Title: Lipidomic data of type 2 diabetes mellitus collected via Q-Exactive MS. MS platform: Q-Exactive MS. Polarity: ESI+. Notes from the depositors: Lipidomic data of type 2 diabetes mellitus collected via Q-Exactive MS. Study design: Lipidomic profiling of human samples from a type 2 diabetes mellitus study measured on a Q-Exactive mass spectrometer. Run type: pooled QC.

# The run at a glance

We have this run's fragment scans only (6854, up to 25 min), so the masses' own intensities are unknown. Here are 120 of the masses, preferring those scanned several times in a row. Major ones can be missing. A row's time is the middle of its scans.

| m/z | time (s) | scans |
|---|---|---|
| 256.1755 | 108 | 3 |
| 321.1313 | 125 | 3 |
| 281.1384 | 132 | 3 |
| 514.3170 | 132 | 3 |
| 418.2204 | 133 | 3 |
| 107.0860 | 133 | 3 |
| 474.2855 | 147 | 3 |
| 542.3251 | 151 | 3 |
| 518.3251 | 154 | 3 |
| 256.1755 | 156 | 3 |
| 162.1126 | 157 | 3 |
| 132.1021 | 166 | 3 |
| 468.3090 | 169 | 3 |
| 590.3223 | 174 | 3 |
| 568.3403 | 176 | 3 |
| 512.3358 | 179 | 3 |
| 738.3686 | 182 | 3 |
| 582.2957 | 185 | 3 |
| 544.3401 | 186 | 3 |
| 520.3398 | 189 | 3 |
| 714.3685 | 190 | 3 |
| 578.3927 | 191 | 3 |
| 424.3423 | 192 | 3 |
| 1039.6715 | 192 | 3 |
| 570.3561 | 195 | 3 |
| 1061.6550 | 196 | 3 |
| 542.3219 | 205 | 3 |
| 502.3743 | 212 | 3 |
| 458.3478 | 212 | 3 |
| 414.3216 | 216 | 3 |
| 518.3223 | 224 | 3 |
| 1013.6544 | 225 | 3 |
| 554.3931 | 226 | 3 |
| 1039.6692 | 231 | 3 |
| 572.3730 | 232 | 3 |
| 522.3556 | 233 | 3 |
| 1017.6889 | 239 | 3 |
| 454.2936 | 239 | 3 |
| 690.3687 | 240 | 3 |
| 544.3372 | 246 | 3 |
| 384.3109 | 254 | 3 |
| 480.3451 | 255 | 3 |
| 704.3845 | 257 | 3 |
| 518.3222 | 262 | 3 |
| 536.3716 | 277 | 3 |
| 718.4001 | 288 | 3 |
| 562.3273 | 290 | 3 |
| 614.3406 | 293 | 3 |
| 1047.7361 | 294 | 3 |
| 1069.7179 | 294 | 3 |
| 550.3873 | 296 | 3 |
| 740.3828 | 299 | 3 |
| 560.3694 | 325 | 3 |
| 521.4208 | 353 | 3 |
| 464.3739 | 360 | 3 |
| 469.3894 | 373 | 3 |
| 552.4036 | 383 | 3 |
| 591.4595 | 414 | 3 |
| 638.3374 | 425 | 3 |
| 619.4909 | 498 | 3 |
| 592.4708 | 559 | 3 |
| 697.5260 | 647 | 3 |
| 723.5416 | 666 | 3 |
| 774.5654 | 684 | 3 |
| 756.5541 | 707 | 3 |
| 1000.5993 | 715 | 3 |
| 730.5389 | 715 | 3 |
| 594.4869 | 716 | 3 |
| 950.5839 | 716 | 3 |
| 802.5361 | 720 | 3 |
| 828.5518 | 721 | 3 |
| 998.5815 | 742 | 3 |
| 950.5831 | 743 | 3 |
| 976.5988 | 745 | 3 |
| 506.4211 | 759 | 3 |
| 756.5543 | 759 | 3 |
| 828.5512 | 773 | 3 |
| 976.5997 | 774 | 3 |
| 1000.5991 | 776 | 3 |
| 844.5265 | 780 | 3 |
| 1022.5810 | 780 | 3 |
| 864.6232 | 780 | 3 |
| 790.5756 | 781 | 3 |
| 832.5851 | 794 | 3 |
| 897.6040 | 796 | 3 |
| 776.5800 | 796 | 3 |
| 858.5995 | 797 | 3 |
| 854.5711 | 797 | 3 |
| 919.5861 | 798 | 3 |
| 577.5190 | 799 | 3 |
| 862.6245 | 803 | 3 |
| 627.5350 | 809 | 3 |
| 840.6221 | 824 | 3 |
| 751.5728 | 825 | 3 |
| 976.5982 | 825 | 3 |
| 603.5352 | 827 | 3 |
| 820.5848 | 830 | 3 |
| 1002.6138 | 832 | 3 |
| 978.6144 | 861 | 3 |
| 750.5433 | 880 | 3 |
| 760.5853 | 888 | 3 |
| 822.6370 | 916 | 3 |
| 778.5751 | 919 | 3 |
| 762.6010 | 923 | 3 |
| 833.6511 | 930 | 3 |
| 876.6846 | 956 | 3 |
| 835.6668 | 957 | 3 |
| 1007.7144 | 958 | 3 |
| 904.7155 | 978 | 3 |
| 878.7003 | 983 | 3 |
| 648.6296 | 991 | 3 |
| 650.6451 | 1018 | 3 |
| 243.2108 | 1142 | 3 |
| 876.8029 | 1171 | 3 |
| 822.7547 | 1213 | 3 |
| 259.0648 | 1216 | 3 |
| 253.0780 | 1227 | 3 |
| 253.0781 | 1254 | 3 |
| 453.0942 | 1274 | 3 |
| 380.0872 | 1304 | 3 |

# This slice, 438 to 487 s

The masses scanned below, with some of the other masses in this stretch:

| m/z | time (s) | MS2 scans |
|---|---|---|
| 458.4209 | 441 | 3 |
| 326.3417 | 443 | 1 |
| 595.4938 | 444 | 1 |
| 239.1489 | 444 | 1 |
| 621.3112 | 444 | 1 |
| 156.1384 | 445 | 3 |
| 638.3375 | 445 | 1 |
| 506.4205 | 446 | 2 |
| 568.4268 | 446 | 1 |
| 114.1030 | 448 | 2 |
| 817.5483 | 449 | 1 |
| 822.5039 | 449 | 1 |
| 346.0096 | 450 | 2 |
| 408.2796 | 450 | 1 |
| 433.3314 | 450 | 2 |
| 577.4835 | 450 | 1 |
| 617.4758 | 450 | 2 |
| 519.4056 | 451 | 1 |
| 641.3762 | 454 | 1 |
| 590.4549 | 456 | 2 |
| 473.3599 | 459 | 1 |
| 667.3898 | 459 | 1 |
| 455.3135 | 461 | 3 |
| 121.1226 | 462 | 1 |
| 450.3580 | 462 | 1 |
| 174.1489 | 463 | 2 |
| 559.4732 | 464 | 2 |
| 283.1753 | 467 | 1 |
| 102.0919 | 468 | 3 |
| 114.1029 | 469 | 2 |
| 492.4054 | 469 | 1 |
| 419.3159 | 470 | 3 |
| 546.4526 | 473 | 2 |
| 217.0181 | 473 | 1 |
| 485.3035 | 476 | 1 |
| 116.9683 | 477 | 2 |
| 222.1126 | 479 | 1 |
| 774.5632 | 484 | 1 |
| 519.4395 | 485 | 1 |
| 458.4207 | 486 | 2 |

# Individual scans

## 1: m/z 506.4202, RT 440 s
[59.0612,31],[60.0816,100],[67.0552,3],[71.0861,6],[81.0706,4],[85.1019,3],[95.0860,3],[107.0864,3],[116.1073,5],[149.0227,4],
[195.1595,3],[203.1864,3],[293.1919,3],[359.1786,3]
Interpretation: Best ion formula, uncertain: C31H56NO4+. This spectrum alone may not be enough to confirm it.
Peak assignments: 71.0861: C5H11+ | 81.0706: C6H9+

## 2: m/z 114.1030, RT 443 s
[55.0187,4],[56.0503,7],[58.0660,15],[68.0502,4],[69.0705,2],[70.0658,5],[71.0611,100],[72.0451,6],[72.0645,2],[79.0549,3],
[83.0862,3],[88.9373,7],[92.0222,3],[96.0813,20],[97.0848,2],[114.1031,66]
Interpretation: Ion C5H12N3+, likely [M+H]+ of C5H11N3; structure open.
Peak assignments: 56.0503: C3H6N+ (C2H6N2 lost) | 58.0660: C3H8N+ (C2H4N2 lost) | 70.0658: C4H8N+ (CH4N2 lost) | 71.0611: C3H7N2+ (C2H5N lost) | 114.1031: C5H12N3+ precursor

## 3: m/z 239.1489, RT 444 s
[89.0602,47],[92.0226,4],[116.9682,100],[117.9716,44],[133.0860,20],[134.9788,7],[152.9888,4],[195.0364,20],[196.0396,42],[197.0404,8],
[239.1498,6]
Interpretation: Best ion formula, uncertain: C10H23O6+. This spectrum alone may not be enough to confirm it. Much of the strong signal is not assigned to this ion.

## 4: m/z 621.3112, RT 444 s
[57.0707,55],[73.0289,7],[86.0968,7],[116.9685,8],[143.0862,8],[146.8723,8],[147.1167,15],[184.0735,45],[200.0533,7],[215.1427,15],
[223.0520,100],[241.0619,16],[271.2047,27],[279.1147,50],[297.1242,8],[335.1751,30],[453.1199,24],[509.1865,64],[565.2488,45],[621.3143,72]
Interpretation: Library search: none. No confident formula. Fragments with one fitting formula: 143.0862 C11H11+, 86.0968 C5H12N+, 73.0289 C3H5O2+.

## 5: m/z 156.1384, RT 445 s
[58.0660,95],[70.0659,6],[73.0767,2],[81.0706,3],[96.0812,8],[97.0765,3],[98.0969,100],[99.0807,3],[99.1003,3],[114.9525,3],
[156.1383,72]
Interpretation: Tentatively Triacetonamine, CC1(C)CC(=O)CC(C)(C)N1 (C9H17NO, [M+H]+).
Candidates for C9H17NO [M+H]+, with the chance of each: 66% Triacetonamine, CC1(C)CC(=O)CC(C)(C)N1 | 34% something else
Peak assignments: 58.0660: C3H8N+ (C6H10O lost) | 70.0659: C4H8N+ (C5H10O lost) | 96.0812: C6H10N+ (C3H8O lost) | 98.0969: C6H12N+ (C3H6O lost) | 156.1383: C9H18NO+ precursor

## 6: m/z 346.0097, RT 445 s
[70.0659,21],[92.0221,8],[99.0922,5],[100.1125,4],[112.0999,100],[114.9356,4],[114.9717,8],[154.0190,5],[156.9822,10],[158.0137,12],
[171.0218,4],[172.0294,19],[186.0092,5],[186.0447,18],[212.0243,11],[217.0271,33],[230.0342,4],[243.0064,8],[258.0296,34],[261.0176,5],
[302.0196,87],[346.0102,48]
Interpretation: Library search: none. No confident formula. Neutral losses: CO2 to 302.0196. Fragments with one fitting formula: 99.0922 C5H11N2+, 70.0659 C4H8N+. Often a marker: 70.0659 (proline immonium); isomers are possible.

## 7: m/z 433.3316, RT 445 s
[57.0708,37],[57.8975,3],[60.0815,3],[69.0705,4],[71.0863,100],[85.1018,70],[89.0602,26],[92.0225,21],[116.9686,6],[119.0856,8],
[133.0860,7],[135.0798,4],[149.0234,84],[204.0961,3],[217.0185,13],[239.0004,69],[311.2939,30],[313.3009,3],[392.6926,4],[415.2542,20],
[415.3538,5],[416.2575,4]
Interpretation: Ion C27H45O4+, likely [M+H]+ of C27H44O4; structure open. Likely class: Benzene and substituted derivatives.
Candidates for C27H44O4 [M+H]+, with the chance of each: 14% CC(C)CCCCCCCOC(=O)c1ccccc1C(=O)OCCCCCCC(C)C | 9% 2-O-decyl 1-O-nonyl benzene-1,2-dicarboxylate, CCCCCCCCCCOC(=O)c1ccccc1C(=O)OCCCCCCCCC | 77% something else
Peak assignments: 57.0708: C4H9+ | 71.0863: C5H11+ | 85.1018: C6H13+ | 119.0856: C9H11+ | 149.0234: C8H5O3+

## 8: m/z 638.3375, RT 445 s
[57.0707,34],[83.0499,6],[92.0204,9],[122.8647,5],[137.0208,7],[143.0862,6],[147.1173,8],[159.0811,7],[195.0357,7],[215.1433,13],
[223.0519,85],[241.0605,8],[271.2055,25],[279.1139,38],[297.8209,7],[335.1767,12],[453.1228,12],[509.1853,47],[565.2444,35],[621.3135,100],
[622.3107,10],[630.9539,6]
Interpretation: Tentatively CC(C)(C)c1ccc(OP2OCC3(CO2)COP(=O)(Oc2ccc(C(C)(C)C)cc2C(C)(C)C)OC3)c(C(C)(C)C)c1 (C33H50O7P2, [M+NH4]+).
Candidates for C33H50O7P2 [M+NH4]+, with the chance of each: 53% CC(C)(C)c1ccc(OP2OCC3(CO2)COP(=O)(Oc2ccc(C(C)(C)C)cc2C(C)(C)C)OC3)c(C(C)(C)C)c1 | 47% something else
Peak assignments: 57.0707: C4H9+ | 83.0499: C5H7O+ | 143.0862: C11H11+ | 147.1173: C11H15+ | 159.0811: C11H11O+ | 215.1433: C15H19O+ | 223.0519: C11H12O3P+ | 279.1139: C8H25O6P2+ | 335.1767: C12H33O6P2+ | 621.3135: C33H51O7P2+ (NH3 lost)

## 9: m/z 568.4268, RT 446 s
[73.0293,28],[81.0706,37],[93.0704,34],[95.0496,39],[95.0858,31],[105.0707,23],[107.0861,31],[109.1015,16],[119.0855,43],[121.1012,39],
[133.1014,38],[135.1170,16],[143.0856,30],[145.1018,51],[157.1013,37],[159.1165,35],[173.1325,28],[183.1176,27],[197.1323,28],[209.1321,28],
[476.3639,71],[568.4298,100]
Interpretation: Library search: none. Formula candidates: C38H54N3O+, score 0.19. Fragments with one fitting formula: 157.1013 C12H13+, 145.1018 C11H13+, 135.1170 C10H15+, 133.1014 C10H13+, 121.1012 C9H13+, 119.0855 C9H11+, 109.1015 C8H13+, 107.0861 C8H11+, 105.0707 C8H9+, 95.0858 C7H11+, 95.0496 C6H7O+, 93.0704 C7H9+, 81.0706 C6H9+.

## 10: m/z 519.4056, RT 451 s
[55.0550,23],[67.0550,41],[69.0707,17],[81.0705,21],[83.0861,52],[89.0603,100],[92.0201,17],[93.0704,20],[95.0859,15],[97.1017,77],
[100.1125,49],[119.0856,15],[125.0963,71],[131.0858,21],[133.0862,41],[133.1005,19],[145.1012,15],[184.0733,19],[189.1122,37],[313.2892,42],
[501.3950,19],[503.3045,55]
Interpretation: Best ion formula, uncertain: C32H55O5+. This scan alone may not settle the call.
Peak assignments: 55.0550: C4H7+ | 67.0550: C5H7+ | 69.0707: C5H9+ | 81.0705: C6H9+ | 83.0861: C6H11+ | 93.0704: C7H9+ | 95.0859: C7H11+ | 97.1017: C7H13+ | 119.0856: C9H11+ | 125.0963: C8H13O+ | 131.0858: C10H11+ | 145.1012: C11H13+ | 189.1122: C9H17O4+ | 313.2892: C23H37+ | 501.3950: C32H53O4+ (H2O lost)

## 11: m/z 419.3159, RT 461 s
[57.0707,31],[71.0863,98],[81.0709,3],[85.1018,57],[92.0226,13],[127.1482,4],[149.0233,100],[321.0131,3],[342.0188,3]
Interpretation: Ion C26H43O4+, likely [M+H]+ of C26H42O4; structure open. Likely class: Benzene and substituted derivatives.
Peak assignments: 57.0707: C4H9+ | 71.0863: C5H11+ | 85.1018: C6H13+ | 149.0233: C8H5O3+

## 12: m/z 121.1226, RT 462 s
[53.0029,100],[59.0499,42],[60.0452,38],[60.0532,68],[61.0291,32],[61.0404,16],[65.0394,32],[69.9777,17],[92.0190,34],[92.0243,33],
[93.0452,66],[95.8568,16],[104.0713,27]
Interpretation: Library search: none. No confident formula.

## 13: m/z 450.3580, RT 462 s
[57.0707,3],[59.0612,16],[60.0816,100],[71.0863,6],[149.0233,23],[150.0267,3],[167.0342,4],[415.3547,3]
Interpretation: Best ion formula, uncertain: C27H48NO4+. Another ion of the same compound would help confirm this.
Peak assignments: 71.0863: C5H11+ | 149.0233: C8H5O3+ | 167.0342: C8H7O4+

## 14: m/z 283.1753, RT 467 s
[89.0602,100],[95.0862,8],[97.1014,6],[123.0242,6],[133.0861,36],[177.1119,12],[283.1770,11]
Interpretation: [M+H]+ of C12H26O7; probably Hexaethylene glycol, OCCOCCOCCOCCOCCOCCO or a near isomer. Likely class: Organooxygen compounds.
Candidates for C12H26O7 [M+H]+, with the chance of each: 46% Hexaethylene glycol, OCCOCCOCCOCCOCCOCCO | 54% something else
Peak assignments: 89.0602: C4H9O2+ | 95.0862: C7H11+ | 97.1014: C7H13+ | 133.0861: C6H13O3+ | 177.1119: C8H17O4+ | 283.1770: C12H27O7+ precursor

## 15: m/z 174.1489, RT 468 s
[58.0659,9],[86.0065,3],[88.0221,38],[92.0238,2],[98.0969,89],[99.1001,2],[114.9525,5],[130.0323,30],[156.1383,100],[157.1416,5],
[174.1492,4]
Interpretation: Composition C9H20NO2+; not identified further.
Peak assignments: 58.0659: C3H8N+ | 98.0969: C6H12N+ (C3H8O2 lost) | 156.1383: C9H18NO+ (H2O lost) | 174.1492: C9H20NO2+ precursor

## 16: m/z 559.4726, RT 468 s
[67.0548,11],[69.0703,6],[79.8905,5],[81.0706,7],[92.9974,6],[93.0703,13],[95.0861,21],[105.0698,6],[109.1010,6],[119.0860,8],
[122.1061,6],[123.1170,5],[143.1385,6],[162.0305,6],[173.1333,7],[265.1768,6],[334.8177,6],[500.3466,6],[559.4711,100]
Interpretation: Best ion formula, uncertain: C36H63O4+. This scan alone may not settle the call.
Peak assignments: 67.0548: C5H7+ | 69.0703: C5H9+ | 81.0706: C6H9+ | 93.0703: C7H9+ | 95.0861: C7H11+ | 105.0698: C8H9+ | 109.1010: C8H13+ | 119.0860: C9H11+ | 123.1170: C9H15+ | 173.1333: C13H17+ | 559.4711: C36H63O4+ precursor

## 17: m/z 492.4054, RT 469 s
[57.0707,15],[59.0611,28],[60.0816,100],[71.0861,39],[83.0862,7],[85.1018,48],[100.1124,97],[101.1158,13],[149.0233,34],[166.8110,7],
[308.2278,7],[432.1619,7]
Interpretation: Best ion formula, uncertain: C30H54NO4+. Likely class: Benzene and substituted derivatives. This scan alone may not settle the call.
Peak assignments: 57.0707: C4H9+ | 71.0861: C5H11+ | 83.0862: C6H11+ | 85.1018: C6H13+ | 149.0233: C8H5O3+

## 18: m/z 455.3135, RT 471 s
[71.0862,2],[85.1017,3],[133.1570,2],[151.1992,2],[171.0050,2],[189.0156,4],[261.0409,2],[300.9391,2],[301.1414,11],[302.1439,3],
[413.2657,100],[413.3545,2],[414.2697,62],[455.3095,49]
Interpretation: Best ion formula, uncertain: C27H44NaO4+.

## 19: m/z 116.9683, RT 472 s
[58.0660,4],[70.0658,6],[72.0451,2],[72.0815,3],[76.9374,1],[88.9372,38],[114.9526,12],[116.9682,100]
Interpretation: Reads as inorganic or metal-containing ion.

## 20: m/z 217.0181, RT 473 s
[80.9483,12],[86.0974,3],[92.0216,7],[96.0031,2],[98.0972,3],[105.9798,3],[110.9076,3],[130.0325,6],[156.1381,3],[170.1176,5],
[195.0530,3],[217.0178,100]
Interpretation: Reads as inorganic or metal-containing ion. This scan alone may not settle the call.

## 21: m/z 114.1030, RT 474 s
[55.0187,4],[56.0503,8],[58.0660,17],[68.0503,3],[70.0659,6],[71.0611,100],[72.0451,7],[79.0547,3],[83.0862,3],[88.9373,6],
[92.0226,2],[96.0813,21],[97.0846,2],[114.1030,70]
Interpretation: Ion C5H12N3+, likely [M+H]+ of C5H11N3; structure open.
Peak assignments: 56.0503: C3H6N+ (C2H6N2 lost) | 58.0660: C3H8N+ (C2H4N2 lost) | 70.0659: C4H8N+ (CH4N2 lost) | 71.0611: C3H7N2+ (C2H5N lost) | 114.1030: C5H12N3+ precursor

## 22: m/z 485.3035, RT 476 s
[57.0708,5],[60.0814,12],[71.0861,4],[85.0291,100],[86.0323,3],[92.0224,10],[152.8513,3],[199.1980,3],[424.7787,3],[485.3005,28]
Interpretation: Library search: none. No confident formula. Fragments with one fitting formula: 85.0291 C4H5O2+, 60.0814 C3H10N+. Often a marker: 85.0291 (the acylcarnitine marker); isomers are possible.

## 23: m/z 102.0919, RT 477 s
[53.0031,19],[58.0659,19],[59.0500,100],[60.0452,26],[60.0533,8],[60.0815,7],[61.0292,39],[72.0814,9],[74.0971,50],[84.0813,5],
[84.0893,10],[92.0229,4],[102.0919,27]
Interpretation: Best ion formula, uncertain: C5H12NO+.
Peak assignments: 58.0659: C3H8N+ (C2H4O lost) | 59.0500: C3H7O+ (C2H5N lost) | 60.0452: C2H6NO+ (C3H6 lost) | 60.0815: C3H10N+ (C2H2O lost) | 72.0814: C4H10N+ (CH2O lost) | 74.0971: C4H12N+ (CO lost) | 84.0813: C5H10N+ (H2O lost) | 102.0919: C5H12NO+ precursor

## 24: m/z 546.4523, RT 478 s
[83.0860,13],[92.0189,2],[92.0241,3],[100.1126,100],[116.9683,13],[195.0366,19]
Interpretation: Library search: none. Formula candidates: C34H60NO4+, score 0.78. If C34H60NO4+: peaks explained: 100.1126 C6H14N+, 83.0860 C6H11+.

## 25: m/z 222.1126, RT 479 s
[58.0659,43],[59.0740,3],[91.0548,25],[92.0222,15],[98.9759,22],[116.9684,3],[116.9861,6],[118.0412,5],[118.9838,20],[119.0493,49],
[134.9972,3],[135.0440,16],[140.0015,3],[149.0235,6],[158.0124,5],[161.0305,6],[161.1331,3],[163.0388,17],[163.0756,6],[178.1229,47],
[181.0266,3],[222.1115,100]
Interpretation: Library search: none. No confident formula. Neutral losses: CO2 to 178.1229, C3H9N to 163.0388. Fragments with one fitting formula: 149.0235 C8H5O3+, 119.0493 C8H7O+, 91.0548 C7H7+. Often a marker: 91.0548 (benzyl or tropylium); isomers are possible.

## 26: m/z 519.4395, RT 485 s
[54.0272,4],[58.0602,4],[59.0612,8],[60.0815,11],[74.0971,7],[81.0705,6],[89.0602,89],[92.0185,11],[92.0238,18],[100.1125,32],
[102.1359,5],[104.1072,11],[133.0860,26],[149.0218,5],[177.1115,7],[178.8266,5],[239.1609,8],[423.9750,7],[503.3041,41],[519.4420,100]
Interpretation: Ion C31H60NaO4+, likely [M+Na]+ of C31H60O4; structure open. Likely class: Fatty Acyls. Another ion of the same compound would help confirm this.
Peak assignments: 81.0705: C6H9+ | 519.4420: C31H60NaO4+ precursor

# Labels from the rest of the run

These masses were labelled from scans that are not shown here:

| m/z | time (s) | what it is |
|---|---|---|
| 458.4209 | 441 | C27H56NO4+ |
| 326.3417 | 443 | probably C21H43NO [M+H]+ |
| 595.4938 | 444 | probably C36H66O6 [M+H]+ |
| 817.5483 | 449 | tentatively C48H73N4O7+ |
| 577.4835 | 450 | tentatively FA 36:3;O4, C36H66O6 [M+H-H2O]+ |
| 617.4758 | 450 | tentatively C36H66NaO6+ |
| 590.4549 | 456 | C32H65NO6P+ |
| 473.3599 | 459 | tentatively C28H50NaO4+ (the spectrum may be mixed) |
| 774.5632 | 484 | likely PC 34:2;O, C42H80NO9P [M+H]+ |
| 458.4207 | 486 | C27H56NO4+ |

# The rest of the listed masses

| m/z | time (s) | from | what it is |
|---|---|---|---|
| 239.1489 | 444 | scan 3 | tentatively C10H23O6+ (the spectrum may be mixed) |
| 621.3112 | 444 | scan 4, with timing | probably [M+H]+ of the molecule that gives 638.3375 (C33H50O7P2), usually a lab contaminant |
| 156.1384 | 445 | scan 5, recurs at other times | tentatively Triacetonamine, C9H17NO [M+H]+, usually a lab contaminant (perhaps background, or a peak's tail) |
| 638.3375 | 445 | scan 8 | tentatively CC(C)(C)c1ccc(OP2OCC3(CO2)COP(=O)(Oc2ccc(C(C)(C)C)cc2C(C)(C)C)OC3)c(C(C)(C)C)c1, C33H50O7P2 [M+NH4]+, usually a lab contaminant |
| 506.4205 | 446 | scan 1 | tentatively C31H56NO4+ |
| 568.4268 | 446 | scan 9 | unknown |
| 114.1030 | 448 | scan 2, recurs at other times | probably C5H11N3 [M+H]+ (perhaps background, or a peak's tail) |
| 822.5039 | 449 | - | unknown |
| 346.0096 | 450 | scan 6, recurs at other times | unknown (perhaps background, or a peak's tail) |
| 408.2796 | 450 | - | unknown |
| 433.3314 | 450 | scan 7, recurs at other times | probably C27H44O4 [M+H]+ (perhaps background, or a peak's tail) |
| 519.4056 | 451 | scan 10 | tentatively C32H55O5+ |
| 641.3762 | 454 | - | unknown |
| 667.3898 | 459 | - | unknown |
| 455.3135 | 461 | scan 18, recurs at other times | tentatively C27H44NaO4+ (perhaps background, or a peak's tail) |
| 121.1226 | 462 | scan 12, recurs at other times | unknown (perhaps background, or a peak's tail) |
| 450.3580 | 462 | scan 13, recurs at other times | tentatively C27H48NO4+ (perhaps background, or a peak's tail) |
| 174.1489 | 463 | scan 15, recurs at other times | C9H20NO2+ (perhaps background, or a peak's tail) |
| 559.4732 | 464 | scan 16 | tentatively C36H63O4+ |
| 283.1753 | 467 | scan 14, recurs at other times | likely Hexaethylene glycol or an isomer, C12H26O7 [M+H]+, usually a lab contaminant (perhaps background, or a peak's tail) |
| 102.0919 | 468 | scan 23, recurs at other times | tentatively C5H12NO+ (perhaps background, or a peak's tail) |
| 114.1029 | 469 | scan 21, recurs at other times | probably C5H11N3 [M+H]+ (perhaps background, or a peak's tail) |
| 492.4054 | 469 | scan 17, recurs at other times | tentatively C30H54NO4+ (perhaps background, or a peak's tail) |
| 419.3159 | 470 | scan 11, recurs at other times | probably C26H42O4 [M+H]+ (perhaps background, or a peak's tail) |
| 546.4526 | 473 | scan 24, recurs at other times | unknown (perhaps background, or a peak's tail) |
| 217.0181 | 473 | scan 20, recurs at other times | probably an inorganic or metal-containing ion (perhaps background, or a peak's tail) |
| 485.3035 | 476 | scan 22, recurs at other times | unknown (perhaps background, or a peak's tail) |
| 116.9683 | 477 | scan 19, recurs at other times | probably an inorganic or metal-containing ion (perhaps background, or a peak's tail) |
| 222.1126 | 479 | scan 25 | unknown |
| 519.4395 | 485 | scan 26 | probably C31H60O4 [M+Na]+ |

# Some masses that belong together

- At 445 s, 2 masses probably come from one molecule, tentatively CC(C)(C)c1ccc(OP2OCC3(CO2)COP(=O)(Oc2ccc(C(C)(C)C)cc2C(C)(C)C)OC3)c(C(C)(C)C)c1 (C33H50O7P2), usually a lab contaminant: 638.3375 [M+NH4]+ and 621.3112 [M+H]+.